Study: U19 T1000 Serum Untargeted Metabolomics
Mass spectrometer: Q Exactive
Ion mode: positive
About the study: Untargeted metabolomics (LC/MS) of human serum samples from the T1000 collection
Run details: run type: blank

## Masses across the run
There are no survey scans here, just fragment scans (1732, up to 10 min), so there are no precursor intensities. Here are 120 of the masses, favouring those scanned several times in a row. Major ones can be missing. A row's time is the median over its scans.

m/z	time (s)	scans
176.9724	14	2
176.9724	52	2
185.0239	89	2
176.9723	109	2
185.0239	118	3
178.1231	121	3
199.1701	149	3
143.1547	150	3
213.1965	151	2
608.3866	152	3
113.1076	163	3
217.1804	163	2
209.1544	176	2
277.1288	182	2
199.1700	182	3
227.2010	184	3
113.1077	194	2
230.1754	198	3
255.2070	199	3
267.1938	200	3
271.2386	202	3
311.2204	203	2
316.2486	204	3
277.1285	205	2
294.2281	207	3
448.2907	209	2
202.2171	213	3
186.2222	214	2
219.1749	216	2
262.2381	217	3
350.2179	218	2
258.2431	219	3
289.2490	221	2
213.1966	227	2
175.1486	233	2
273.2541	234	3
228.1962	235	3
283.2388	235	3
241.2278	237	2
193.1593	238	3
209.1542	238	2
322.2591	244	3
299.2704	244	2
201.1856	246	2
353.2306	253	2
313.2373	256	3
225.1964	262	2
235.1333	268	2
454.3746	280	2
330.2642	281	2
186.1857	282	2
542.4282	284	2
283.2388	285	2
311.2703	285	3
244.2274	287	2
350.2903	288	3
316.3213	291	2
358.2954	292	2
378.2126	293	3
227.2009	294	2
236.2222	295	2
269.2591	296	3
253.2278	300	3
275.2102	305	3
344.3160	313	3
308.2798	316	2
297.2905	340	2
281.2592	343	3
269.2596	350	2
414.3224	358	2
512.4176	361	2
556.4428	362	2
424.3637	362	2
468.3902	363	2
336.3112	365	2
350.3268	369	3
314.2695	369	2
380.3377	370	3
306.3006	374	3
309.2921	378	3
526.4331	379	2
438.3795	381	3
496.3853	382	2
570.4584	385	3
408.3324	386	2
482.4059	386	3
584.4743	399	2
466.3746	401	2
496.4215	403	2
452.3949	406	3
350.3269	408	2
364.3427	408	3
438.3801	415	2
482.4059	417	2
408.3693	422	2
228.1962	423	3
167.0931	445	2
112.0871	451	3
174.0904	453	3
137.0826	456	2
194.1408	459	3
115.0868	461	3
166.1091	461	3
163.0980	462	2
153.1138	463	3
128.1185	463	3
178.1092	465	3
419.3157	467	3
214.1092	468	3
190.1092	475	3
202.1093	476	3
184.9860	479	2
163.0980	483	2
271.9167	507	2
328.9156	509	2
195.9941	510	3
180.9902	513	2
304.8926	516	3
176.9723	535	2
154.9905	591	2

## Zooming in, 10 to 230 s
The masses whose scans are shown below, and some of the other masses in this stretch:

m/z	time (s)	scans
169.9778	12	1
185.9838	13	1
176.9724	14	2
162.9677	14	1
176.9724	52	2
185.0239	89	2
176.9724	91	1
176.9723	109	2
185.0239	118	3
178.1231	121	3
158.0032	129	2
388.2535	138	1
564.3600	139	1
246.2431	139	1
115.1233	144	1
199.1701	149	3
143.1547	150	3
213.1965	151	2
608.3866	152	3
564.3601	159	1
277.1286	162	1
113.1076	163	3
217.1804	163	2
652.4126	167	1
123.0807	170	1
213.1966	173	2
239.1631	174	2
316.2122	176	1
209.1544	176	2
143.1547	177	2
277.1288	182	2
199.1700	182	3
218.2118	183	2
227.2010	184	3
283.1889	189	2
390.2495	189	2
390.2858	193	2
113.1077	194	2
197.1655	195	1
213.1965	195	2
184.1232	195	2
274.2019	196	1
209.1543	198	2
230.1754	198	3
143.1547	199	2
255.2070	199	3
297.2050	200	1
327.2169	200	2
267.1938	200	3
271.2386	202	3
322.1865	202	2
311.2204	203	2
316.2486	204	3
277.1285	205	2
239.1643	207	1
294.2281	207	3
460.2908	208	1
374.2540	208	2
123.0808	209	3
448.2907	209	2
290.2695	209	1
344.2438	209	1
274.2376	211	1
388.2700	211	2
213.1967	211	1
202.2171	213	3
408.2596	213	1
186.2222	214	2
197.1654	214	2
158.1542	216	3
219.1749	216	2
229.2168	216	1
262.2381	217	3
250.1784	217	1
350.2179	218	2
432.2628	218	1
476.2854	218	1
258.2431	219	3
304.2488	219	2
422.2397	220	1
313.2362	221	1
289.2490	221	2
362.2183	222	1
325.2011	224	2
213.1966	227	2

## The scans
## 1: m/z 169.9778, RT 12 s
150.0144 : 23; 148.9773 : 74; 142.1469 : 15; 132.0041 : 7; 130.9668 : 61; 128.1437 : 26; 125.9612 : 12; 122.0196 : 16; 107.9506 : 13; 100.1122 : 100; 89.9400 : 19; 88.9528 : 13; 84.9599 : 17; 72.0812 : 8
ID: Probably not a sample metabolite as such: iron adduct ion, FeC4H6N2O2+. Confidence 0.97.

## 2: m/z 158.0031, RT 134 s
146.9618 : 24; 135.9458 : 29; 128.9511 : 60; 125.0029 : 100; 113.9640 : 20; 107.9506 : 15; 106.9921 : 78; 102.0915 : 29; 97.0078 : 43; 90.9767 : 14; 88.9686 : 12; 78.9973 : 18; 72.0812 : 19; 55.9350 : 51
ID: Unassigned.

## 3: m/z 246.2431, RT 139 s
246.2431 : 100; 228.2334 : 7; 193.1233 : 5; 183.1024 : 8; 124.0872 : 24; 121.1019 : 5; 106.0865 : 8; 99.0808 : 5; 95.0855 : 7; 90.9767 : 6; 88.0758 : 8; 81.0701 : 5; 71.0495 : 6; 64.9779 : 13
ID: Best ion formula, uncertain: C14H32NO2+.

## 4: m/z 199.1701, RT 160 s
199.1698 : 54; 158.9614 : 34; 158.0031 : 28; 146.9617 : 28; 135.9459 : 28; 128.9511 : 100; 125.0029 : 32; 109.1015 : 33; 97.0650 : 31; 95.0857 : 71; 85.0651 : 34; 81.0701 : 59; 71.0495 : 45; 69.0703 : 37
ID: Low-mass fragments fit 109.1015 C8H13+, 97.0650 C6H9O+, 95.0857 C7H11+, 85.0651 C5H9O+, 81.0701 C6H9+, 71.0495 C4H7O+, 69.0703 C5H9+.

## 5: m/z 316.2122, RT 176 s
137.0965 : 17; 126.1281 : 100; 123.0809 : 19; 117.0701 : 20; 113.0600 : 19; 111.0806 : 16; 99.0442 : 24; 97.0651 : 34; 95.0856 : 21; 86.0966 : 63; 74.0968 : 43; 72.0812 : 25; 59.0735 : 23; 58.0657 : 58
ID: Best ion formula, uncertain: C16H30NO5+. Confidence 0.87.
Peaks:
  58.0657: C3H8N+
  72.0812: C4H10N+
  74.0968: C4H12N+
  86.0966: C5H12N+
  95.0856: C7H11+
  97.0651: C6H9O+
  99.0442: C5H7O2+
  111.0806: C7H11O+
  113.0600: C6H9O2+
  117.0701: C9H9+
  123.0809: C8H11O+
  126.1281: C8H16N+
  137.0965: C9H13O+
Chance of each structure for C16H26O5 [M+NH4]+:
  Artemether, COC1OC2OC3(C)CCC4C(C)CCC(C1C)C24OO3: 20%
  not listed: 80%

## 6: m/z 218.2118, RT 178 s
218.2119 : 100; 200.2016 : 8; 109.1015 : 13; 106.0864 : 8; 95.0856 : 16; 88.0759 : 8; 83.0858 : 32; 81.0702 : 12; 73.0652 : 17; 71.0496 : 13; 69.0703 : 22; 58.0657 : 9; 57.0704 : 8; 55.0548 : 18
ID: Ion formula C12H28NO2+; adduct and structure open. Confidence 1.00.
Peaks:
  55.0548: C4H7+
  57.0704: C4H9+
  69.0703: C5H9+
  71.0496: C4H7O+
  73.0652: C4H9O+
  81.0702: C6H9+
  83.0858: C6H11+
  95.0856: C7H11+
  109.1015: C8H13+
  200.2016: C12H26NO+ (H2O lost)
  218.2119: C12H28NO2+ (precursor)

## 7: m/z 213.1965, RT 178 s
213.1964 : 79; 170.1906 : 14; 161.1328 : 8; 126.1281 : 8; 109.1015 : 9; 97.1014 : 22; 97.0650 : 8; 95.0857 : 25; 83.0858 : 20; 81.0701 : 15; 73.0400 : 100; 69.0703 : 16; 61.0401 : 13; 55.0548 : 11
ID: Likely formula C12H24N2O ([M+H]+, ion C12H25N2O+). Confidence 0.77.
Peaks:
  55.0548: C4H7+
  69.0703: C5H9+
  73.0400: C2H5N2O+
  81.0701: C6H9+
  83.0858: C6H11+
  95.0857: C7H11+
  97.0650: C6H9O+
  97.1014: C7H13+
  109.1015: C8H13+
  126.1281: C8H16N+ (C4H9NO lost)
  170.1906: C11H24N+ (HNCO lost)
  213.1964: C12H25N2O+ (precursor)
Chance of each structure for C12H24N2O [M+H]+:
  C=CCCCCCCCCCNC(N)=O (in silico): 20%
  not listed: 80%

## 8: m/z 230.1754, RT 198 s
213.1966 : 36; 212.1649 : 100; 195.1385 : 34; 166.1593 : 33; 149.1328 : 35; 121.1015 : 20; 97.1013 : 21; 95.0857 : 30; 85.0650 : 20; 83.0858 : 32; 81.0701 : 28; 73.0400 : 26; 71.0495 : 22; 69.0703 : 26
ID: Ion formula C12H24NO3+; adduct and structure open. Confidence 0.98.
Peaks:
  69.0703: C5H9+
  71.0495: C4H7O+
  81.0701: C6H9+
  83.0858: C6H11+
  85.0650: C5H9O+
  95.0857: C7H11+
  97.1013: C7H13+
  149.1328: C11H17+
  166.1593: C11H20N+ (CH2O2 + H2O lost)
  195.1385: C12H19O2+ (H2O + NH3 lost)
  212.1649: C12H22NO2+ (H2O lost)

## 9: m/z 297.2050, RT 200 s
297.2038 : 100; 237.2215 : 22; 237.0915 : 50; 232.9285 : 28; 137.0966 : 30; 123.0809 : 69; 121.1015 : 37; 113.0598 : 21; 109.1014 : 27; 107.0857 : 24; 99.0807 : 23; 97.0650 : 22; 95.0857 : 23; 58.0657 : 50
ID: Low-mass fragments fit 137.0966 C9H13O+, 123.0809 C8H11O+, 113.0598 C6H9O2+, 109.1014 C8H13+, 107.0857 C8H11+, 99.0807 C6H11O+, 97.0650 C6H9O+, 95.0857 C7H11+, 58.0657 C3H8N+.

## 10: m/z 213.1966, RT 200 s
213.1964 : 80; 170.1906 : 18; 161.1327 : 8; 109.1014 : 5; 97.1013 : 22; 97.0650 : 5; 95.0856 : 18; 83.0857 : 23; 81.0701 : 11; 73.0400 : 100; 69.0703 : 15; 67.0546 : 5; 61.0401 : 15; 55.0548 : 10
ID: Best ion formula, uncertain: C12H25N2O+. Confidence 0.86.
Peaks:
  55.0548: C4H7+
  67.0546: C5H7+
  69.0703: C5H9+
  73.0400: C2H5N2O+
  81.0701: C6H9+
  83.0857: C6H11+
  95.0856: C7H11+
  97.0650: C6H9O+
  97.1013: C7H13+
  109.1014: C8H13+
  170.1906: C11H24N+ (HNCO lost)
  213.1964: C12H25N2O+ (precursor)

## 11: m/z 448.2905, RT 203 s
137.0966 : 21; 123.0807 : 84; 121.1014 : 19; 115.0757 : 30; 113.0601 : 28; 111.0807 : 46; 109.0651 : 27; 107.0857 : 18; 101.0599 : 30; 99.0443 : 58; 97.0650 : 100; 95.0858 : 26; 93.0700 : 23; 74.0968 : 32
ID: Ion formula C22H42NO8+; adduct and structure open. Confidence 0.97.
Peaks:
  93.0700: C7H9+
  95.0858: C7H11+
  97.0650: C6H9O+
  99.0443: C5H7O2+
  101.0599: C5H9O2+
  107.0857: C8H11+
  109.0651: C7H9O+
  111.0807: C7H11O+
  113.0601: C6H9O2+
  115.0757: C6H11O2+
  123.0807: C8H11O+
  137.0966: C9H13O+

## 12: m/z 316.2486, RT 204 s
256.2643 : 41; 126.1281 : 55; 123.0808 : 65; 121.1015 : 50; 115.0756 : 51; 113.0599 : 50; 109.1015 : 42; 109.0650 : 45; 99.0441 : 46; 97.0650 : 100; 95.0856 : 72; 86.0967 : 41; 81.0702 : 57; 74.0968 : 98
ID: Best ion formula, uncertain: C17H34NO4+. Confidence 0.79.
Peaks:
  81.0702: C6H9+
  95.0856: C7H11+
  97.0650: C6H9O+
  99.0441: C5H7O2+
  109.0650: C7H9O+
  109.1015: C8H13+
  113.0599: C6H9O2+
  115.0756: C6H11O2+
  123.0808: C8H11O+

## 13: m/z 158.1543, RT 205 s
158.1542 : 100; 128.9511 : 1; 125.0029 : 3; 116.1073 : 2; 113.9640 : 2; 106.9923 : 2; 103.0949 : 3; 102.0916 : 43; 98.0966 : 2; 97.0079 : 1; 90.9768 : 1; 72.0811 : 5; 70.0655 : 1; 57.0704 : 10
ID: Ion formula C9H20NO+; adduct and structure open. Confidence 1.00.
Peaks:
  57.0704: C4H9+
  72.0811: C4H10N+ (C5H10O lost)
  98.0966: C6H12N+ (C3H8O lost)
  102.0916: C5H12NO+ (C4H8 lost)
  158.1542: C9H20NO+ (precursor)

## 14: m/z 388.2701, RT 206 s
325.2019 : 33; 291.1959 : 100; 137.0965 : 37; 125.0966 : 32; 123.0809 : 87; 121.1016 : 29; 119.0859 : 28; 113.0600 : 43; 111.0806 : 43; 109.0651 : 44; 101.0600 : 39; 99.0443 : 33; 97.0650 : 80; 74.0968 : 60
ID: Best ion formula, uncertain: C20H38NO6+. A better scan would help confirm this. Confidence 0.88.
Peaks:
  97.0650: C6H9O+
  99.0443: C5H7O2+
  101.0600: C5H9O2+
  109.0651: C7H9O+
  111.0806: C7H11O+
  113.0600: C6H9O2+
  119.0859: C9H11+
  123.0809: C8H11O+
  125.0966: C8H13O+
  137.0965: C9H13O+
  291.1959: C18H27O3+
  325.2019: C18H29O5+

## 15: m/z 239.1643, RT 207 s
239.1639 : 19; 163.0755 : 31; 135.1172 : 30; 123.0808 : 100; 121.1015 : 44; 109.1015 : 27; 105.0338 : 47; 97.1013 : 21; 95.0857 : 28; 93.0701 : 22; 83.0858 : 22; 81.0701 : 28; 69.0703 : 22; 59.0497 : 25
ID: Best ion formula, uncertain: C14H23O3+. Confidence 0.59.
Peaks:
  59.0497: C3H7O+
  69.0703: C5H9+
  81.0701: C6H9+
  83.0858: C6H11+
  93.0701: C7H9+
  95.0857: C7H11+
  97.1013: C7H13+
  105.0338: C7H5O+
  109.1015: C8H13+
  123.0808: C8H11O+
  135.1172: C10H15+
  239.1639: C14H23O3+ (precursor)

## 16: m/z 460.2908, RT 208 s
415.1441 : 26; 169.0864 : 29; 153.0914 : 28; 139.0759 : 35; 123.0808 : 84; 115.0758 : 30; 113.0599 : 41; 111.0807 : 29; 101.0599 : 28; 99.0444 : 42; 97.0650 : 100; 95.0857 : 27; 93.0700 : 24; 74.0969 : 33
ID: Best ion formula, uncertain: C23H42NO8+. Confidence 0.80.
Peaks:
  93.0700: C7H9+
  95.0857: C7H11+
  97.0650: C6H9O+
  99.0444: C5H7O2+
  101.0599: C5H9O2+
  111.0807: C7H11O+
  113.0599: C6H9O2+
  115.0758: C6H11O2+
  123.0808: C8H11O+
  139.0759: C8H11O2+
  153.0914: C9H13O2+
  169.0864: C9H13O3+

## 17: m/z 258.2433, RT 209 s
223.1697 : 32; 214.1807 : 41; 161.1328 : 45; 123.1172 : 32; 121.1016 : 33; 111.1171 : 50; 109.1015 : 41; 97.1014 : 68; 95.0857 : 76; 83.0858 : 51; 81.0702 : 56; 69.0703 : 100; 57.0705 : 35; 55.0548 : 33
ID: Ion formula C15H32NO2+; adduct and structure open. Confidence 1.00.
Peaks:
  55.0548: C4H7+
  57.0705: C4H9+
  69.0703: C5H9+
  81.0702: C6H9+
  83.0858: C6H11+
  95.0857: C7H11+
  97.1014: C7H13+
  109.1015: C8H13+
  111.1171: C8H15+
  214.1807: C12H24NO2+ (C3H8 lost)

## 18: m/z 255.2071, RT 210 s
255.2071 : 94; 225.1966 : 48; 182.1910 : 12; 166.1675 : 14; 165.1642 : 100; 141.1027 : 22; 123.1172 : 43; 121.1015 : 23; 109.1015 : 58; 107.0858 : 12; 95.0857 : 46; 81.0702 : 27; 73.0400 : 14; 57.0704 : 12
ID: Best ion formula, uncertain: C14H27N2O2+. Confidence 0.81.
Peaks:
  57.0704: C4H9+
  73.0400: C2H5N2O+
  81.0702: C6H9+
  95.0857: C7H11+
  107.0858: C8H11+
  109.1015: C8H13+
  141.1027: C7H13N2O+
  165.1642: C12H21+ (C2H6N2O2 lost)
  182.1910: C12H24N+ (C2H3NO2 lost)
  225.1966: C13H25N2O+ (CH2O lost)
  255.2071: C14H27N2O2+ (precursor)

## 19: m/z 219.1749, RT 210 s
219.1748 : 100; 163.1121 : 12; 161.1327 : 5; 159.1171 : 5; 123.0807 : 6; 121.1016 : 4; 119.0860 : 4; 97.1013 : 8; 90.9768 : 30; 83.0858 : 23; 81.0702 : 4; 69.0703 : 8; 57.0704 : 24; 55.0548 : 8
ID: Ion formula C15H23O+; adduct and structure open. Confidence 1.00.
Peaks:
  55.0548: C4H7+
  57.0704: C4H9+
  69.0703: C5H9+
  81.0702: C6H9+
  83.0858: C6H11+
  97.1013: C7H13+
  119.0860: C9H11+
  123.0807: C8H11O+ (C7H12 lost)
  159.1171: C12H15+ (C3H8O lost)
  161.1327: C12H17+ (C3H6O lost)
  163.1121: C11H15O+ (C4H8 lost)
  219.1748: C15H23O+ (precursor)

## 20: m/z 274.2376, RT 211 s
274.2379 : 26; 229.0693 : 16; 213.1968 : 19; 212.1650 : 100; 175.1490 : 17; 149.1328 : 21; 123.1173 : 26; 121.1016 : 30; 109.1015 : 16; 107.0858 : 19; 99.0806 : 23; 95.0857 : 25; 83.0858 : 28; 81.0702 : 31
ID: Best ion formula, uncertain: C15H32NO3+. Confidence 0.79.
Peaks:
  81.0702: C6H9+
  83.0858: C6H11+
  95.0857: C7H11+
  99.0806: C6H11O+
  107.0858: C8H11+
  109.1015: C8H13+
  149.1328: C11H17+
  175.1490: C13H19+
  212.1650: C12H22NO2+
  274.2379: C15H32NO3+ (precursor)

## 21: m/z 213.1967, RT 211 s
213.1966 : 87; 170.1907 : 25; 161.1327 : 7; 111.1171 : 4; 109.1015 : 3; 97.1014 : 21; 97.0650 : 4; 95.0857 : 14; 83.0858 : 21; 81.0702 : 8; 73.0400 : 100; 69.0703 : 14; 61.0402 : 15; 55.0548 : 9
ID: Likely formula C12H24N2O ([M+H]+, ion C12H25N2O+). Confidence 0.91.
Peaks:
  55.0548: C4H7+
  69.0703: C5H9+
  73.0400: C2H5N2O+
  81.0702: C6H9+
  83.0858: C6H11+
  95.0857: C7H11+
  97.1014: C7H13+
  170.1907: C11H24N+ (HNCO lost)
  213.1966: C12H25N2O+ (precursor)
Chance of each structure for C12H24N2O [M+H]+:
  C=CCCCCCCCCCNC(N)=O (in silico): 20%
  5-nonyl-4,5-dihydro-1,3-oxazol-2-amine, CCCCCCCCCC1CN=C(N)O1: 5%
  not listed: 75%

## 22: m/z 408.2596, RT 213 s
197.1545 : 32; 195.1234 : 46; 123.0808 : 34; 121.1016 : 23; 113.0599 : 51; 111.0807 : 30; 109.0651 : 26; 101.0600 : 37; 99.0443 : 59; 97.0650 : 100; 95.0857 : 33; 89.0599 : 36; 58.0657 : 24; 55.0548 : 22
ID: Best ion formula, uncertain: C19H38NO8+. Confidence 0.84.
Peaks:
  55.0548: C4H7+
  58.0657: C3H8N+
  89.0599: C4H9O2+
  95.0857: C7H11+
  97.0650: C6H9O+
  99.0443: C5H7O2+
  101.0600: C5H9O2+
  109.0651: C7H9O+
  111.0807: C7H11O+
  113.0599: C6H9O2+
  123.0808: C8H11O+
  195.1234: C8H19O5+
  197.1545: C12H21O2+

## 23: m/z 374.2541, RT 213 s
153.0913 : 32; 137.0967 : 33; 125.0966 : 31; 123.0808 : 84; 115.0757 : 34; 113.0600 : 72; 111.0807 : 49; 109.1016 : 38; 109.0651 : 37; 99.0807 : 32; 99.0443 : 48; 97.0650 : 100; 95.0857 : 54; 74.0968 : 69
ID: Ion formula C19H36NO6+; adduct and structure open. Confidence 0.93.
Peaks:
  95.0857: C7H11+
  97.0650: C6H9O+
  99.0443: C5H7O2+
  99.0807: C6H11O+
  109.0651: C7H9O+
  109.1016: C8H13+
  111.0807: C7H11O+
  113.0600: C6H9O2+
  115.0757: C6H11O2+
  123.0808: C8H11O+
  125.0966: C8H13O+
  137.0967: C9H13O+
  153.0913: C9H13O2+

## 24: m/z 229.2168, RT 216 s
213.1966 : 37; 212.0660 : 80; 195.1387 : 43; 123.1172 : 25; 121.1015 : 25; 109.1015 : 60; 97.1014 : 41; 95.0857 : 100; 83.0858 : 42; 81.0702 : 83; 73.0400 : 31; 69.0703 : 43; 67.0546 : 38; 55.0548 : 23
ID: Best ion formula, uncertain: C14H29O2+. Confidence 0.86.
Peaks:
  55.0548: C4H7+
  67.0546: C5H7+
  69.0703: C5H9+
  81.0702: C6H9+
  83.0858: C6H11+
  95.0857: C7H11+
  97.1014: C7H13+
  109.1015: C8H13+

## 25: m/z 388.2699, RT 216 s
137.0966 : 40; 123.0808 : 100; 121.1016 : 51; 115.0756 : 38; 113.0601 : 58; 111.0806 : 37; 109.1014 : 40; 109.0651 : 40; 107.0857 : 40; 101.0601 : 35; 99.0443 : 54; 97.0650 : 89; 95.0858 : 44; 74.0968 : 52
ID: Ion formula C20H38NO6+; adduct and structure open. Confidence 0.93.
Peaks:
  95.0858: C7H11+
  97.0650: C6H9O+
  99.0443: C5H7O2+
  101.0601: C5H9O2+
  107.0857: C8H11+
  109.0651: C7H9O+
  109.1014: C8H13+
  111.0806: C7H11O+
  113.0601: C6H9O2+
  115.0756: C6H11O2+
  123.0808: C8H11O+
  137.0966: C9H13O+

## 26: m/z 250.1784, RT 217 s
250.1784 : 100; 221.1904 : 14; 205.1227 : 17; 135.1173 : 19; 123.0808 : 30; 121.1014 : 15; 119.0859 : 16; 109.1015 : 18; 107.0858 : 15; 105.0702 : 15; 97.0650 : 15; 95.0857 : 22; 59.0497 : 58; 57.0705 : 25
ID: Low-mass fragments fit 109.1015 C8H13+, 97.0650 C6H9O+, 95.0857 C7H11+, 59.0497 C3H7O+, 57.0705 C4H9+.

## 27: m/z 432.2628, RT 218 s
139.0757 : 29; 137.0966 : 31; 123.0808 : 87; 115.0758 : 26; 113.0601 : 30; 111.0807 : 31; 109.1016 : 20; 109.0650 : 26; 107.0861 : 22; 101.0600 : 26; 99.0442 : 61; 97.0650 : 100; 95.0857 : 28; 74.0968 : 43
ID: Low-mass fragments fit 139.0757 C8H11O2+, 137.0966 C9H13O+, 123.0808 C8H11O+, 115.0758 C6H11O2+, 113.0601 C6H9O2+, 111.0807 C7H11O+, 109.1016 C8H13+, 109.0650 C7H9O+, 107.0861 C8H11+, 101.0600 C5H9O2+, 99.0442 C5H7O2+, 97.0650 C6H9O+, 95.0857 C7H11+, 74.0968 C4H12N+.

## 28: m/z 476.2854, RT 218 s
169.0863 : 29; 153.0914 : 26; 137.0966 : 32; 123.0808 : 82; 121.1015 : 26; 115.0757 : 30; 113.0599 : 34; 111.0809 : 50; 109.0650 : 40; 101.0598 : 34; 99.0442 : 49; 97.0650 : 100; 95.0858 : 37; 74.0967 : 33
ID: Best ion formula, uncertain: C23H42NO9+. Confidence 0.55.
Peaks:
  95.0858: C7H11+
  97.0650: C6H9O+
  99.0442: C5H7O2+
  101.0598: C5H9O2+
  109.0650: C7H9O+
  111.0809: C7H11O+
  113.0599: C6H9O2+
  115.0757: C6H11O2+
  123.0808: C8H11O+
  137.0966: C9H13O+
  153.0914: C9H13O2+
  169.0863: C9H13O3+

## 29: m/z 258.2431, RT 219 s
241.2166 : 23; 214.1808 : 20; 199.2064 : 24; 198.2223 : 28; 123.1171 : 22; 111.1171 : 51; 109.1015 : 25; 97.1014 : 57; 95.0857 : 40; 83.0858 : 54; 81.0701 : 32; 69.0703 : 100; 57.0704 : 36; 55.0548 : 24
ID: Ion formula C15H32NO2+; adduct and structure open. Confidence 1.00.
Peaks:
  55.0548: C4H7+
  57.0704: C4H9+
  69.0703: C5H9+
  81.0701: C6H9+
  83.0858: C6H11+
  95.0857: C7H11+
  97.1014: C7H13+
  109.1015: C8H13+
  111.1171: C8H15+
  198.2223: C13H28N+ (C2H4O2 lost)
  199.2064: C13H27O+ (C2H5NO lost)
  214.1808: C12H24NO2+ (C3H8 lost)
  241.2166: C15H29O2+ (NH3 lost)

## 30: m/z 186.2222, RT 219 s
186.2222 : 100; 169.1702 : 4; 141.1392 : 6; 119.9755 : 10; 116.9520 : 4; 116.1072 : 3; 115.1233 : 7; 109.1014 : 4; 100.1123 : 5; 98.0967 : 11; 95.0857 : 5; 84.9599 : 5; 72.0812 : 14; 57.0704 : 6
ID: Best ion formula, uncertain: C12H28N+.

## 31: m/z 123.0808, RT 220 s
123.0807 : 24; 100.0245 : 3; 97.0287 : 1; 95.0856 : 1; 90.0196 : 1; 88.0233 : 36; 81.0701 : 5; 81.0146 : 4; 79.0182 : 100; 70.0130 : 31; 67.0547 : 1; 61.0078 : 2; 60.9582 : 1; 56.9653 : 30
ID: Likely formula C8H10O ([M+H]+, ion C8H11O+). Confidence 0.98.
Peaks:
  79.0182: C5H3O+ (C3H8 lost)
  81.0701: C6H9+ (C2H2O lost)
  123.0807: C8H11O+ (precursor)

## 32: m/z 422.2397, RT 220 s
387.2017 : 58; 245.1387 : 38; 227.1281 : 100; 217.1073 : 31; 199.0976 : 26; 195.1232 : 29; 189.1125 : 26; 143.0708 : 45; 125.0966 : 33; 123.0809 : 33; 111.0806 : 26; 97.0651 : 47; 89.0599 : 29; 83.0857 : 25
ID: Ranked ion formulas (unconfirmed): C19H36NO9+ 0.62. If C19H36NO9+: assigned ions: 387.2017 C19H31O8+, 245.1387 C12H21O5+, 227.1281 C12H19O4+, 217.1073 C10H17O5+, 199.0976 C10H15O4+, 195.1232 C8H19O5+, 189.1125 C9H17O4+, 143.0708 C7H11O3+, 125.0966 C8H13O+, 123.0809 C8H11O+, 111.0806 C7H11O+, 97.0651 C6H9O+, 89.0599 C4H9O2+, 83.0857 C6H11+.

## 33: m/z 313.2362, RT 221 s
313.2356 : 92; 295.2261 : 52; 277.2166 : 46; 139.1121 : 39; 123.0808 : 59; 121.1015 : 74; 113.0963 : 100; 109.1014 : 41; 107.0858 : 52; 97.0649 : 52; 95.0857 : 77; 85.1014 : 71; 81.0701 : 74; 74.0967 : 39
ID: Precursor loses H2O to 295.2261. Low-mass fragments fit 139.1121 C9H15O+, 123.0808 C8H11O+, 113.0963 C7H13O+, 109.1014 C8H13+, 107.0858 C8H11+, 97.0649 C6H9O+, 95.0857 C7H11+, 85.1014 C6H13+, 81.0701 C6H9+, 74.0967 C4H12N+.

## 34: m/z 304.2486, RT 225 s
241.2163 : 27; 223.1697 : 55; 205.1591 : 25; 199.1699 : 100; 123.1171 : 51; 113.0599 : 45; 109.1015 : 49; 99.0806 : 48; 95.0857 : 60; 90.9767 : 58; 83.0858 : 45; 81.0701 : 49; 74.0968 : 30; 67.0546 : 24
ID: Best ion formula, uncertain: C16H34NO4+. Confidence 0.78.
Peaks:
  67.0546: C5H7+
  81.0701: C6H9+
  83.0858: C6H11+
  95.0857: C7H11+
  99.0806: C6H11O+
  109.1015: C8H13+
  113.0599: C6H9O2+
  199.1699: C12H23O2+
  205.1591: C14H21O+
  223.1697: C14H23O2+
  241.2163: C15H29O2+ (CH5NO2 lost)

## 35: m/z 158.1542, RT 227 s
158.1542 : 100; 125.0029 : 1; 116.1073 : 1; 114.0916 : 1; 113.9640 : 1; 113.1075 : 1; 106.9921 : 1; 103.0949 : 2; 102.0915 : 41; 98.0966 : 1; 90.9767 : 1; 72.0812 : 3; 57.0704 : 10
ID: Likely formula C9H19NO ([M+H]+, ion C9H20NO+). Confidence 0.97.
Peaks:
  57.0704: C4H9+
  72.0812: C4H10N+ (C5H10O lost)
  102.0915: C5H12NO+ (C4H8 lost)
  158.1542: C9H20NO+ (precursor)

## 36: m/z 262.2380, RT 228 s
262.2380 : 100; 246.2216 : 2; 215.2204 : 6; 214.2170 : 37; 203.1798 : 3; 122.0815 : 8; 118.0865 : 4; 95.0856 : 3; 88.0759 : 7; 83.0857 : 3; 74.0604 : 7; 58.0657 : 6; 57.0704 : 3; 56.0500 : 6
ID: Ion formula C14H32NO3+; adduct and structure open. Confidence 0.98.
Peaks:
  56.0500: C3H6N+
  57.0704: C4H9+
  58.0657: C3H8N+
  74.0604: C3H8NO+
  83.0857: C6H11+
  88.0759: C4H10NO+
  95.0856: C7H11+
  118.0865: C5H12NO2+
  122.0815: C4H12NO3+
  214.2170: C13H28NO+ (CH4O2 lost)
  262.2380: C14H32NO3+ (precursor)

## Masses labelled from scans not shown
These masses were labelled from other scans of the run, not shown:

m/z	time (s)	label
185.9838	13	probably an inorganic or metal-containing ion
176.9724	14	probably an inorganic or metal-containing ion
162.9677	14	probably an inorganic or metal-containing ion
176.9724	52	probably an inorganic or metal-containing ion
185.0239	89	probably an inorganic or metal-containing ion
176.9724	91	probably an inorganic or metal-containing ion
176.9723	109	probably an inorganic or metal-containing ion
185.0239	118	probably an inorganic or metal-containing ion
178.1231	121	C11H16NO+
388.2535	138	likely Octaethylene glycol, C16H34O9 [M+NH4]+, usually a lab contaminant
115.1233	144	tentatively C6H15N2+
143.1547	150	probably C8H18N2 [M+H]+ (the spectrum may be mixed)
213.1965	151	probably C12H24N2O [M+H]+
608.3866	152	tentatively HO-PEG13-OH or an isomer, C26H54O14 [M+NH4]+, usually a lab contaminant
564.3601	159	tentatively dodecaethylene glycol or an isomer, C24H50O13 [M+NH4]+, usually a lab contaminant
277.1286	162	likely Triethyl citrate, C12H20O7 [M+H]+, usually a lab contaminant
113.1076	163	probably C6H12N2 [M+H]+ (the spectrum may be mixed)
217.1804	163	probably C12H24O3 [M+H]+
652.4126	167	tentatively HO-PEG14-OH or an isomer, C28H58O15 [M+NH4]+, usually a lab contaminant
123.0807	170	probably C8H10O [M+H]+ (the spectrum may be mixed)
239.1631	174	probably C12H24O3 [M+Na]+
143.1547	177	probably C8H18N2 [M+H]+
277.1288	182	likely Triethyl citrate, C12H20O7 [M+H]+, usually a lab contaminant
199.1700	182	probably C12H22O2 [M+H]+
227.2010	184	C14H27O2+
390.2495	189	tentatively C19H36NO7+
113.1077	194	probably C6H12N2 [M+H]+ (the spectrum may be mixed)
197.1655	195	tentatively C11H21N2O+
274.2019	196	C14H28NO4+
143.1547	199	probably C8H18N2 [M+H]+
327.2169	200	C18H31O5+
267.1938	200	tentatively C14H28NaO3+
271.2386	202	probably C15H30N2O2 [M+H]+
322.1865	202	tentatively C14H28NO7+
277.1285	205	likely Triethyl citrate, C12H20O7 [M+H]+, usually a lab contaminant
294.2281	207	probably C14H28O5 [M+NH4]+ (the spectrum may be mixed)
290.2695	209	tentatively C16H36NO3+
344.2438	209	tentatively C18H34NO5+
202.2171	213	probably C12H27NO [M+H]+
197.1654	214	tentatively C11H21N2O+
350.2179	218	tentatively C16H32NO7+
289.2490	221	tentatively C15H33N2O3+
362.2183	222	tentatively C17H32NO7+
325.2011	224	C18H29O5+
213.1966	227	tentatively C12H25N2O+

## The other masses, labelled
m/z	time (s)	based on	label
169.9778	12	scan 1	probably an iron adduct ion
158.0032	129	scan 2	unassigned
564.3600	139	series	likely a PEG-type polymer or detergent, one of a series 44.026 Da apart in neutral mass
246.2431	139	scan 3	tentatively C14H32NO2+
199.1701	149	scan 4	unassigned
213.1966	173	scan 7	probably C12H24N2O [M+H]+
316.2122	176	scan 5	tentatively C16H30NO5+
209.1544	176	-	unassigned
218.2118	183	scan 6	C12H28NO2+
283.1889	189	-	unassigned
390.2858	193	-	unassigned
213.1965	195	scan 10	tentatively C12H25N2O+
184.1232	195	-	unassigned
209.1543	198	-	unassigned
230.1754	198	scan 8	C12H24NO3+
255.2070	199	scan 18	tentatively C14H27N2O2+
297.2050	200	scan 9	unassigned
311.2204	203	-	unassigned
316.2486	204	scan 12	tentatively C17H34NO4+
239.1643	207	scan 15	tentatively C14H23O3+
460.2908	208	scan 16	tentatively C23H42NO8+
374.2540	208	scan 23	C19H36NO6+
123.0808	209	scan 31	probably C8H10O [M+H]+
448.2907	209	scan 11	C22H42NO8+
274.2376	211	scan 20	tentatively C15H32NO3+
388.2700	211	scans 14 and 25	tentatively C20H38NO6+
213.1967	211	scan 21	probably C12H24N2O [M+H]+
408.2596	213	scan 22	tentatively C19H38NO8+
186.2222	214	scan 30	tentatively C12H28N+
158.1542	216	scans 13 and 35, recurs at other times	probably C9H19NO [M+H]+ (perhaps background, or a peak's tail)
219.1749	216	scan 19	C15H23O+
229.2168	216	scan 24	tentatively C14H29O2+
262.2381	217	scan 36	C14H32NO3+
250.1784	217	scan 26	unassigned
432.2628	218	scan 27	unassigned
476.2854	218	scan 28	tentatively C23H42NO9+
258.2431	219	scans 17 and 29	C15H32NO2+
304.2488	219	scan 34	tentatively C16H34NO4+
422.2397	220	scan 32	unassigned
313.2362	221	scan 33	unassigned